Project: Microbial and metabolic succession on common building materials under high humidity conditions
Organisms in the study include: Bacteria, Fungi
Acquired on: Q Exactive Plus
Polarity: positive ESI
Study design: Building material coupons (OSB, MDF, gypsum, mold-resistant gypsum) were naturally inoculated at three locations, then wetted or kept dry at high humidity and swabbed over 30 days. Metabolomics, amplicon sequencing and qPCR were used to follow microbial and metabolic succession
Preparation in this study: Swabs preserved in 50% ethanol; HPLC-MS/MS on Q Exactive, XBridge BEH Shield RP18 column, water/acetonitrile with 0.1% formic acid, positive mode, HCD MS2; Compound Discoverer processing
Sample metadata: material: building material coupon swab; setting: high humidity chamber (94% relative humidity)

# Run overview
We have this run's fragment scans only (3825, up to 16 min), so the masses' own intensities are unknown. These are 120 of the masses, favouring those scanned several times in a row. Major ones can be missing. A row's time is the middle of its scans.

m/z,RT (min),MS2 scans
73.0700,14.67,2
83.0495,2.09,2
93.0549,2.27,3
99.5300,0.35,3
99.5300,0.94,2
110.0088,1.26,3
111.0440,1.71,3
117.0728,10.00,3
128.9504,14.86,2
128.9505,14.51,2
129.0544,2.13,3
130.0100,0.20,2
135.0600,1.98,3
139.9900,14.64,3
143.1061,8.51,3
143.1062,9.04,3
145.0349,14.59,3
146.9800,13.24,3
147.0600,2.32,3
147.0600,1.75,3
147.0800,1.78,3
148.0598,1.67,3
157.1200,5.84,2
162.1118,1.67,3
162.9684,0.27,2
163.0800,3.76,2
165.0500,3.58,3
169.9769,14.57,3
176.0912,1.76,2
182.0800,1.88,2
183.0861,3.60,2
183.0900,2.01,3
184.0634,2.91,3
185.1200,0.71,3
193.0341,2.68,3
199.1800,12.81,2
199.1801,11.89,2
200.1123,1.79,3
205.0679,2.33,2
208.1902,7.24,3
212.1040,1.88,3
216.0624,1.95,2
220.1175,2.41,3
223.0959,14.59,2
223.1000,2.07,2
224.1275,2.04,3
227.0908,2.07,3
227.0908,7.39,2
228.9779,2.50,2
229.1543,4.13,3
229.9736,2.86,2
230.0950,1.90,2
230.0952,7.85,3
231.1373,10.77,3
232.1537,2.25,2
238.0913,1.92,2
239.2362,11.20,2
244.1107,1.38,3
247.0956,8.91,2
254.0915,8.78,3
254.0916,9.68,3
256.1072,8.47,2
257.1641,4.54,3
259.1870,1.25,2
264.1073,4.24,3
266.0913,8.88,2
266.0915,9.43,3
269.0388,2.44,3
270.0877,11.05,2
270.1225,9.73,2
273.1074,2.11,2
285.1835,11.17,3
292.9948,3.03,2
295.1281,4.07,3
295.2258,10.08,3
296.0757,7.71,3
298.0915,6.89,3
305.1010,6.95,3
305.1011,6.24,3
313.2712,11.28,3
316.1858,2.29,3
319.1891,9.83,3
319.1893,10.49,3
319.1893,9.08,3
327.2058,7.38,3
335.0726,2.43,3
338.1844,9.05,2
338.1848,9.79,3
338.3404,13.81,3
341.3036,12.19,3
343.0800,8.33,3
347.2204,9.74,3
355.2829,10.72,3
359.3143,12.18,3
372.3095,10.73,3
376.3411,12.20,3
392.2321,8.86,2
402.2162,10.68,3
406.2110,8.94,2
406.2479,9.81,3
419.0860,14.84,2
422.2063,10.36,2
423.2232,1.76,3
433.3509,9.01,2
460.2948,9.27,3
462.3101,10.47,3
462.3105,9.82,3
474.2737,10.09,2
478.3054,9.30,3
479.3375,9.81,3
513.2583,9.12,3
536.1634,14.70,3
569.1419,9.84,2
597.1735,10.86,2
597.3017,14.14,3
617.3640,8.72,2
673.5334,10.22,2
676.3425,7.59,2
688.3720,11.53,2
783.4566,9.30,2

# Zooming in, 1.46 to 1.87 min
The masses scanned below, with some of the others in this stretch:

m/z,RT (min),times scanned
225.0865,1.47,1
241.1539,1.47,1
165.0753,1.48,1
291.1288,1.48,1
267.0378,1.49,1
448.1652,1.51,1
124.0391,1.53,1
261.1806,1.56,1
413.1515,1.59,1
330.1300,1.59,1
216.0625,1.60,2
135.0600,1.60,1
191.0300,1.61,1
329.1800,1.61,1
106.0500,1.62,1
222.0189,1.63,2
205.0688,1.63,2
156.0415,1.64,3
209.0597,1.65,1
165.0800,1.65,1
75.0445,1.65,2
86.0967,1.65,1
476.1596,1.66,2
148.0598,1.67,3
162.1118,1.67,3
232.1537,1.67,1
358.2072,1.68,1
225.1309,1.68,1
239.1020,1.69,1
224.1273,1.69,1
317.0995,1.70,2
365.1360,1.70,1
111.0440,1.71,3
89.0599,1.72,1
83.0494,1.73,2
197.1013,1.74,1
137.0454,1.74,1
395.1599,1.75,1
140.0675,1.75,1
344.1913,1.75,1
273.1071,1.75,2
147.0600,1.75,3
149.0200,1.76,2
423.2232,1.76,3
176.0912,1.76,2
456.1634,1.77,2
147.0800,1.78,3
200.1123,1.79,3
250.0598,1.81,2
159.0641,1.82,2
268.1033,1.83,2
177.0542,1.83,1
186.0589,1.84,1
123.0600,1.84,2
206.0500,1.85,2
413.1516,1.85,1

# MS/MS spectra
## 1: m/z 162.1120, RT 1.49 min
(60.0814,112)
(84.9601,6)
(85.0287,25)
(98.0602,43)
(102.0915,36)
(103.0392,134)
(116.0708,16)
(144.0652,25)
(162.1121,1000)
The ion is C7H16NO3+.
Peak assignments: 60.0814 = C3H10N+; 85.0287 = C4H5O2+; 98.0602 = C5H8NO+; 102.0915 = C5H12NO+ loss of C2H4O2; 103.0392 = C4H7O3+ loss of C3H9N; 116.0708 = C5H10NO2+ loss of C2H6O; 162.1121 = C7H16NO3+ (precursor)

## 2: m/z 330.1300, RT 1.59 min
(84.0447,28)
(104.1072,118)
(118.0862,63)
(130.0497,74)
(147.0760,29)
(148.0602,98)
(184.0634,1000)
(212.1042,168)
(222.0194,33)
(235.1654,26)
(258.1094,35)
Low-mass fragments fit 130.0497 C5H8NO3+, 118.0862 C5H12NO2+, 104.1072 C5H14NO+. Formula: undetermined. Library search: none.

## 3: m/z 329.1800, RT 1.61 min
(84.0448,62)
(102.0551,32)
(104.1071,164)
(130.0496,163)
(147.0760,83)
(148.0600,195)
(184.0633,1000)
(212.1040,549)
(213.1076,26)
Low-mass fragments fit 147.0760 C5H11N2O3+, 130.0496 C5H8NO3+, 104.1071 C5H14NO+, 84.0448 C4H6NO+. Possible markers: 104.1071 (choline). Formula: undetermined. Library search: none.

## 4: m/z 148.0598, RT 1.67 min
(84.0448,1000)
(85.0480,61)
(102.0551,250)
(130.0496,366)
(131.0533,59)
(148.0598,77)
C5H9NO4, seen as [M+H]+. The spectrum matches glutamic acid, NC(CCC(=O)O)C(=O)O (MSI level 2). Isomers are not excluded.
Peak assignments: 84.0448 = C4H6NO+ loss of CH2O2 + H2O; 102.0551 = C4H8NO2+ loss of CH2O2; 130.0496 = C5H8NO3+ loss of H2O; 148.0598 = C5H10NO4+ (precursor)

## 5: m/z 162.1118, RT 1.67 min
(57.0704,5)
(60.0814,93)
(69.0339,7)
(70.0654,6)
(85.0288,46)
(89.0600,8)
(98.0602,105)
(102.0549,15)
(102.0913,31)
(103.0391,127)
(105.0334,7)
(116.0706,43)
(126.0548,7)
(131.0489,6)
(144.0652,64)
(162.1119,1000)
The ion is C7H16NO3+.
Peak assignments: 57.0704 = C4H9+; 60.0814 = C3H10N+; 69.0339 = C4H5O+; 70.0654 = C4H8N+ loss of C3H8O3; 85.0288 = C4H5O2+; 89.0600 = C4H9O2+ loss of C3H7NO; 98.0602 = C5H8NO+; 102.0549 = C4H8NO2+ loss of C3H8O; 102.0913 = C5H12NO+ loss of C2H4O2; 103.0391 = C4H7O3+ loss of C3H9N; 116.0706 = C5H10NO2+ loss of C2H6O; 162.1119 = C7H16NO3+ (precursor)

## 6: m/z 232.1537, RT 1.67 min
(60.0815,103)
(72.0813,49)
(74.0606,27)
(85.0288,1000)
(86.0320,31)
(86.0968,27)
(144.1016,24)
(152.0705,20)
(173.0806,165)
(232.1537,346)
Lipid CAR 4:0 (C11H21NO4, [M+H]+), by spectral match.
Peak assignments: 60.0815 = C3H10N+; 85.0288 = C4H5O2+; 144.1016 = C7H14NO2+ loss of C4H8O2; 173.0806 = C8H13O4+ loss of C3H9N; 232.1537 = C11H22NO4+ (precursor)

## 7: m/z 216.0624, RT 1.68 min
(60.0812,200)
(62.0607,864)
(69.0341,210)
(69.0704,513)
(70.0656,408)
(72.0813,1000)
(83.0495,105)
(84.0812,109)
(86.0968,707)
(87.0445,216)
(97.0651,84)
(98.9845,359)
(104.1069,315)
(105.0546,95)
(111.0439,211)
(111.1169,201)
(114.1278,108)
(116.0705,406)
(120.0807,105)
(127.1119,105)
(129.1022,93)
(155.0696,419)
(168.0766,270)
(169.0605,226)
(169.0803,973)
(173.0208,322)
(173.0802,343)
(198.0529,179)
Likely glycerol-3-phosphoethanolamine, NCCOP(=O)(O)OCC(O)CO (C5H14NO6P, [M+H]+). A better scan would help confirm this.
Peak assignments: 60.0812 = C3H10N+; 62.0607 = C2H8NO+; 69.0341 = C4H5O+; 69.0704 = C5H9+; 70.0656 = C4H8N+; 72.0813 = C4H10N+; 83.0495 = C5H7O+; 84.0812 = C5H10N+; 86.0968 = C5H12N+; 87.0445 = C4H7O2+; 98.9845 = H4O4P+; 104.1069 = C5H14NO+; 105.0546 = C4H9O3+; 116.0705 = C5H10NO2+; 173.0208 = C3H10O6P+ loss of C2H5N; 198.0529 = C5H13NO5P+ loss of H2O
Chance of each structure for C5H14NO6P [M+H]+: glycerol-3-phosphoethanolamine, NCCOP(=O)(O)OCC(O)CO, p=79%; other, p=21%

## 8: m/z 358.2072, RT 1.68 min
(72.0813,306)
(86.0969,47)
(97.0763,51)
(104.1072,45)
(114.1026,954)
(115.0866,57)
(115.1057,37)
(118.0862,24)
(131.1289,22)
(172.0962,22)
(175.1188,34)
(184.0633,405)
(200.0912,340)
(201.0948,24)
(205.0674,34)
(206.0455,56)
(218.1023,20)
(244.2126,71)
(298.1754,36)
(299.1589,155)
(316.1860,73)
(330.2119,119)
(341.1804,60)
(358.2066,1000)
[M+H]+ of C15H27N5O5; probably CC(C)CC(NC(=O)C1OC1C(=O)O)C(=O)NCCCCNC(=N)N or a near isomer.
Peak assignments: 72.0813 = C4H10N+; 86.0969 = C5H12N+; 97.0763 = C5H9N2+; 104.1072 = C5H14NO+; 114.1026 = C5H12N3+; 115.0866 = C5H11N2O+; 184.0633 = C11H8N2O+•; 200.0912 = C9H14NO4+; 244.2126 = C11H26N5O+; 316.1860 = C14H26N3O5+ loss of CH2N2; 341.1804 = C15H25N4O5+ loss of NH3; 358.2066 = C15H28N5O5+ (precursor)

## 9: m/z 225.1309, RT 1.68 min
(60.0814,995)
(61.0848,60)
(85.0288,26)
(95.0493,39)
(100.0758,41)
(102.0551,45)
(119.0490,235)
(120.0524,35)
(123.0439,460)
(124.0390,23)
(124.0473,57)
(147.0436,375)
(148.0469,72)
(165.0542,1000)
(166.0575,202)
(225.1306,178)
Best ion formula, uncertain: C12H18NO3+. What was isolated is the M+1 isotope of that ion.

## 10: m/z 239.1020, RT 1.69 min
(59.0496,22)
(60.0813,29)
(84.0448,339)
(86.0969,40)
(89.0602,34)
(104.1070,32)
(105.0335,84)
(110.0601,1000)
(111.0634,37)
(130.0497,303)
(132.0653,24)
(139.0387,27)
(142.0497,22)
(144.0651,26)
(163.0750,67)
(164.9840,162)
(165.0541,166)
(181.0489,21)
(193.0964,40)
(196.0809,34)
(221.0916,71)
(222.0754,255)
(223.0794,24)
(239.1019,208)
Ion C11H15N2O4+, likely [M+H]+ of C11H14N2O4; structure open.
Peak assignments: 84.0448 = C4H6NO+; 105.0335 = C7H5O+; 110.0601 = C6H8NO+; 130.0497 = C5H8NO3+; 163.0750 = C10H11O2+ loss of CH4N2O2; 165.0541 = C9H9O3+ loss of C2H6N2O; 193.0964 = C10H13N2O2+ loss of CH2O2; 221.0916 = C11H13N2O3+ loss of H2O; 222.0754 = C11H12NO4+ loss of NH3; 239.1019 = C11H15N2O4+ (precursor)
Chance of each structure for C11H14N2O4 [M+H]+: 2-amino-5-(2-hydroxyanilino)-5-oxopentanoic acid, NC(CCC(=O)Nc1ccccc1O)C(=O)O, p=7%; gamma-Glutaminyl-4-hydroxybenzene, NC(CCC(=O)Nc1ccc(O)cc1)C(=O)O, p=6%; other, p=87%

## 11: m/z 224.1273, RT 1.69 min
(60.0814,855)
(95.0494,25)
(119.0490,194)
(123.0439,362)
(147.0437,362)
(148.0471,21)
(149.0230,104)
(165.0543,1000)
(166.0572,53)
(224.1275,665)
Best ion formula, uncertain: C12H18NO3+.
Peak assignments: 60.0814 = C3H10N+; 119.0490 = C8H7O+; 123.0439 = C7H7O2+; 147.0437 = C9H7O2+; 165.0543 = C9H9O3+ loss of C3H9N; 224.1275 = C12H18NO3+ (precursor)

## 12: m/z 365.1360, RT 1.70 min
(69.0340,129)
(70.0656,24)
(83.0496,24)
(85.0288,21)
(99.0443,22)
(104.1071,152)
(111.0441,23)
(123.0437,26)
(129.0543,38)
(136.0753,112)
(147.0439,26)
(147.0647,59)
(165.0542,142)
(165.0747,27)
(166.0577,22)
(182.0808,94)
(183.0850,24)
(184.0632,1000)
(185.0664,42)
Low-mass fragments fit 104.1071 C5H14NO+, 69.0340 C4H5O+. Possible markers: 104.1071 (choline). Formula: undetermined. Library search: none.

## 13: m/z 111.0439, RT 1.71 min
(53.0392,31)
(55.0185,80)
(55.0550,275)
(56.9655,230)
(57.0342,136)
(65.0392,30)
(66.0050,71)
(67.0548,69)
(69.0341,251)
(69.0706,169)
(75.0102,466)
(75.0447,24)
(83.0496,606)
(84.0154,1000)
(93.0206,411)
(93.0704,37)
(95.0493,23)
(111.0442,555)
The ion is C6H7O2+. Some main peaks are unassigned, so the spectrum may be mixed.

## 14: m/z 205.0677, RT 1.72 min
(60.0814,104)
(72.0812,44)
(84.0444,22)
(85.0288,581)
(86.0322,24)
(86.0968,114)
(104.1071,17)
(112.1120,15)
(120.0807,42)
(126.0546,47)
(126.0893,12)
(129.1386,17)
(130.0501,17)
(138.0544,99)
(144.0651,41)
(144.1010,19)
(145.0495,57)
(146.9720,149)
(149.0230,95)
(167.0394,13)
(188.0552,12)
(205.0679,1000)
Formula: undetermined. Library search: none.

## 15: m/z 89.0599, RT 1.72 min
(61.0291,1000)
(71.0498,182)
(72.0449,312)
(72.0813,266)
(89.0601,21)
Ion C4H9O2+, likely [M+H]+ of C4H8O2; structure open.
Peak assignments: 61.0291 = C2H5O2+ loss of C2H4; 71.0498 = C4H7O+ loss of H2O; 89.0601 = C4H9O2+ (precursor)
Chance of each structure for C4H8O2 [M+H]+: Ethyl acetate, CCOC(C)=O, p=35%; 2-methoxy-3-methyloxirane, COC1OC1C, p=5%; 2-methyloxetan-2-ol, CC1(O)CCO1, p=4%; other, p=56%

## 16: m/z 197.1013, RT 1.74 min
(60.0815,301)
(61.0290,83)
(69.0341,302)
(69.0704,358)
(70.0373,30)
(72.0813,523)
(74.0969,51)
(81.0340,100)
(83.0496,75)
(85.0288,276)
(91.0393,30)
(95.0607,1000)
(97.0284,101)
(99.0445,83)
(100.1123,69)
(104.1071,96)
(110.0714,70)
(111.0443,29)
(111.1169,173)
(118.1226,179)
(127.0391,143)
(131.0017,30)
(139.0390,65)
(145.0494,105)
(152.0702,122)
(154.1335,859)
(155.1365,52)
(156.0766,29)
Best ion formula, uncertain: C7H17O6+. Some main peaks are unassigned, so the spectrum may be mixed.

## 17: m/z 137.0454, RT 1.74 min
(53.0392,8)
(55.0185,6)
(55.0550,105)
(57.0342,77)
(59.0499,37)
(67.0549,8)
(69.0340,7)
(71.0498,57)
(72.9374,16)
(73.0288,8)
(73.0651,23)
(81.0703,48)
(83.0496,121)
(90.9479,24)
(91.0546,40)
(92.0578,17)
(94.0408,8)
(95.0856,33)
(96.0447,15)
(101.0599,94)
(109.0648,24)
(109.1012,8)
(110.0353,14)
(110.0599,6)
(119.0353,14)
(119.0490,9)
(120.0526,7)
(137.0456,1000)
Best ion formula, uncertain: C5H5N4O+. A better scan would help confirm this.

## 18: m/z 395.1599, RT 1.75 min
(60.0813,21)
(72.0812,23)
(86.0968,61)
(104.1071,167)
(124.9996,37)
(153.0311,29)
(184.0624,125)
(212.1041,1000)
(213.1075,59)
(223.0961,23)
Low-mass fragments fit 104.1071 C5H14NO+, 86.0968 C5H12N+. Possible markers: 104.1071 (choline). Formula: undetermined. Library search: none.

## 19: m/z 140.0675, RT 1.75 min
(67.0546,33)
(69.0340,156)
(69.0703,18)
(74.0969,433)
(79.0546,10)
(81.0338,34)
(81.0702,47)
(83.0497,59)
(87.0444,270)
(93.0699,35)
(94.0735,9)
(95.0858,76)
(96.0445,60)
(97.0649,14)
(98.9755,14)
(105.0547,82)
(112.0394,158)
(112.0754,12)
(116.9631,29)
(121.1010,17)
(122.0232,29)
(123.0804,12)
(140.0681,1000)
Low-mass fragments fit 96.0445 C5H6NO+, 95.0858 C7H11+, 93.0699 C7H9+, 87.0444 C4H7O2+, 81.0702 C6H9+, 67.0546 C5H7+. Formula: undetermined. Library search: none.

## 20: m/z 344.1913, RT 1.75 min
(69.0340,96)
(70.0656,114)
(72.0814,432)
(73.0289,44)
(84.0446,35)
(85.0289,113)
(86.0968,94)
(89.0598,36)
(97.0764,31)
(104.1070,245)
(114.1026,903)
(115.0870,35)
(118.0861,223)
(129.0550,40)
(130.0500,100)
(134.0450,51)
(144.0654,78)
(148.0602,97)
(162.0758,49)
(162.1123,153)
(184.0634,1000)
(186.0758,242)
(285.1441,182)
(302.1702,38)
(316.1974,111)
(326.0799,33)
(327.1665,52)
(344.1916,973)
Ion C14H26N5O5+, likely [M+H]+ of C14H25N5O5; structure open.
Peak assignments: 69.0340 = C4H5O+; 70.0656 = C4H8N+; 72.0814 = C4H10N+; 73.0289 = C3H5O2+; 85.0289 = C4H5O2+; 86.0968 = C5H12N+; 104.1070 = C5H14NO+; 114.1026 = C5H12N3+; 118.0861 = C5H12NO2+; 130.0500 = C5H8NO3+; 134.0450 = C4H8NO4+; 144.0654 = C6H10NO3+; 148.0602 = C5H10NO4+; 162.0758 = C6H12NO4+; 162.1123 = C7H16NO3+; 184.0634 = C11H8N2O+•; 186.0758 = C8H12NO4+; 285.1441 = C13H21N2O5+ loss of CH5N3; 316.1974 = C13H26N5O4+ loss of CO; 327.1665 = C14H23N4O5+ loss of NH3; 344.1916 = C14H26N5O5+ (precursor)
Chance of each structure for C14H25N5O5 [M+H]+: CC(C)C(NC(=O)C1OC1C(=O)O)C(=O)NCCCCNC(=N)N (in silico), p=16%; other, p=84%

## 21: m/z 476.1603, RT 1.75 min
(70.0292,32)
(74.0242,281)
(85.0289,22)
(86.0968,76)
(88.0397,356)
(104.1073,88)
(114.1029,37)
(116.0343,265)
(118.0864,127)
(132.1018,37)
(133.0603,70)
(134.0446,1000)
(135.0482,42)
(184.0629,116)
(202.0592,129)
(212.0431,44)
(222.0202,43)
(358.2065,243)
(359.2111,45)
Low-mass fragments fit 118.0864 C5H12NO2+, 116.0343 C4H6NO3+, 104.1073 C5H14NO+, 88.0397 C3H6NO2+, 86.0968 C5H12N+, 74.0242 C2H4NO2+. Formula: undetermined. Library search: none.

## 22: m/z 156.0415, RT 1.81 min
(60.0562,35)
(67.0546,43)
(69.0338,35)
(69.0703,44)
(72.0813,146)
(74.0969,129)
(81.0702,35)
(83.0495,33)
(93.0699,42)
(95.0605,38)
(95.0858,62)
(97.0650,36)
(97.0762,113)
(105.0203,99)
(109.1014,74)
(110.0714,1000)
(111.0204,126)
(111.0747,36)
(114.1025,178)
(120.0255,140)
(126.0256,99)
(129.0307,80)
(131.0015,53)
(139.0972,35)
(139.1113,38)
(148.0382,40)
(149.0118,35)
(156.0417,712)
Precursor loses CH3NO to 111.0204. Low-mass fragments fit 72.0813 C4H10N+. Formula: undetermined. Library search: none.

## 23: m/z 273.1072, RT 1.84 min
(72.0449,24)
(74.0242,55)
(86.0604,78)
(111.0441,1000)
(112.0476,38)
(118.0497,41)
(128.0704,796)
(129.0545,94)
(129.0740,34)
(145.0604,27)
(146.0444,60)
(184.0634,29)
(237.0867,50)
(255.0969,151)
Ion C11H17N2O6+, likely [M+H]+ of C11H16N2O6; structure open.
Peak assignments: 74.0242 = C2H4NO2+; 86.0604 = C4H8NO+; 111.0441 = C6H7O2+; 118.0497 = C4H8NO3+; 128.0704 = C6H10NO2+; 129.0545 = C6H9O3+; 146.0444 = C5H8NO4+; 237.0867 = C11H13N2O4+ loss of 2 H2O; 255.0969 = C11H15N2O5+ loss of H2O

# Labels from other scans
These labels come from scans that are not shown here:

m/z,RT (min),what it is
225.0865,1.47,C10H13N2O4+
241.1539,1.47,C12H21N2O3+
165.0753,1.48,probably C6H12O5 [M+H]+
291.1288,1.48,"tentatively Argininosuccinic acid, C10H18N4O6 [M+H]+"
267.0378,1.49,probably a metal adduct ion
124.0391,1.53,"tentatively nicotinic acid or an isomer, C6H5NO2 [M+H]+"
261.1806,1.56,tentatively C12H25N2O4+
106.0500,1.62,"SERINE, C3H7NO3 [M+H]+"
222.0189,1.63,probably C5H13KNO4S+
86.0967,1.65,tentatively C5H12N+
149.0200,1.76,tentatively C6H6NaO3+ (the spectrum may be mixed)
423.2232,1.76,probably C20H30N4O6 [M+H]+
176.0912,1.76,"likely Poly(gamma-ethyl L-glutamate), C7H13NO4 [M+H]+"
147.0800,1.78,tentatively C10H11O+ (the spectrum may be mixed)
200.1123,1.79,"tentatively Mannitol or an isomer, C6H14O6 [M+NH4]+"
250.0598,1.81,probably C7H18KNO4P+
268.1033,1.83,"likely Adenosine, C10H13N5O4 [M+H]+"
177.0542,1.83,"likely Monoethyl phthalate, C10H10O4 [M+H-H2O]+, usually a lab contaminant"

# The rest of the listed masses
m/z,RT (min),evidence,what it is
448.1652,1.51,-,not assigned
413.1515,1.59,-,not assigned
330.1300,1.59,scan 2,not assigned
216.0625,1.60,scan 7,"likely glycerol-3-phosphoethanolamine, C5H14NO6P [M+H]+"
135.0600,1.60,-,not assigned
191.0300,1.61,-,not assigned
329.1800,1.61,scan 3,not assigned
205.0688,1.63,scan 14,not assigned
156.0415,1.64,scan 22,not assigned
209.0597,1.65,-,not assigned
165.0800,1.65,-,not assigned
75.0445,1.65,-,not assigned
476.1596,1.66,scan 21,not assigned
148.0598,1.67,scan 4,"putatively glutamic acid, C5H9NO4 [M+H]+"
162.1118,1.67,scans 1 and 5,C7H16NO3+
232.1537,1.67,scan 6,"putatively CAR 4:0, C11H21NO4 [M+H]+"
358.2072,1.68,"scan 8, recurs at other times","likely CC(C)CC(NC(=O)C1OC1C(=O)O)C(=O)NCCCCNC(=N)N or an isomer, C15H27N5O5 [M+H]+, usually a lab contaminant (perhaps background, or a peak's tail)"
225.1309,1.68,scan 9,perhaps an isotope peak of C12H18NO3+
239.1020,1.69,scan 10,probably C11H14N2O4 [M+H]+
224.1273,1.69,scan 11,tentatively C12H18NO3+
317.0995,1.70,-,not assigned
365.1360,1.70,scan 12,not assigned
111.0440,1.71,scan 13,probably C6H7O2+ (the spectrum may be mixed)
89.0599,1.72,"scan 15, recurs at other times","probably C4H8O2 [M+H]+ (perhaps background, or a peak's tail)"
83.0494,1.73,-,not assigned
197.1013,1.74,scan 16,tentatively C7H17O6+ (the spectrum may be mixed)
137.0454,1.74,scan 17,tentatively C5H5N4O+
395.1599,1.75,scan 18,not assigned
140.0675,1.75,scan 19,not assigned
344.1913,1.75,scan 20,probably C14H25N5O5 [M+H]+
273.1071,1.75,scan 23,probably C11H16N2O6 [M+H]+
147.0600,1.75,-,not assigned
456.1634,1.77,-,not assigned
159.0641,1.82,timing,probably [M+H-NH3]+ of the molecule that gives 176.0912 (likely Poly(gamma-ethyl L-glutamate))
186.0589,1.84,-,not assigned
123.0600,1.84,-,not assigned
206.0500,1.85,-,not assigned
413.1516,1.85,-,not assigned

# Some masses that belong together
- At 1.76 min, 2 masses probably come from one molecule, likely Poly(gamma-ethyl L-glutamate) (C7H13NO4): 176.0912 [M+H]+ and 159.0641 [M+H-NH3]+.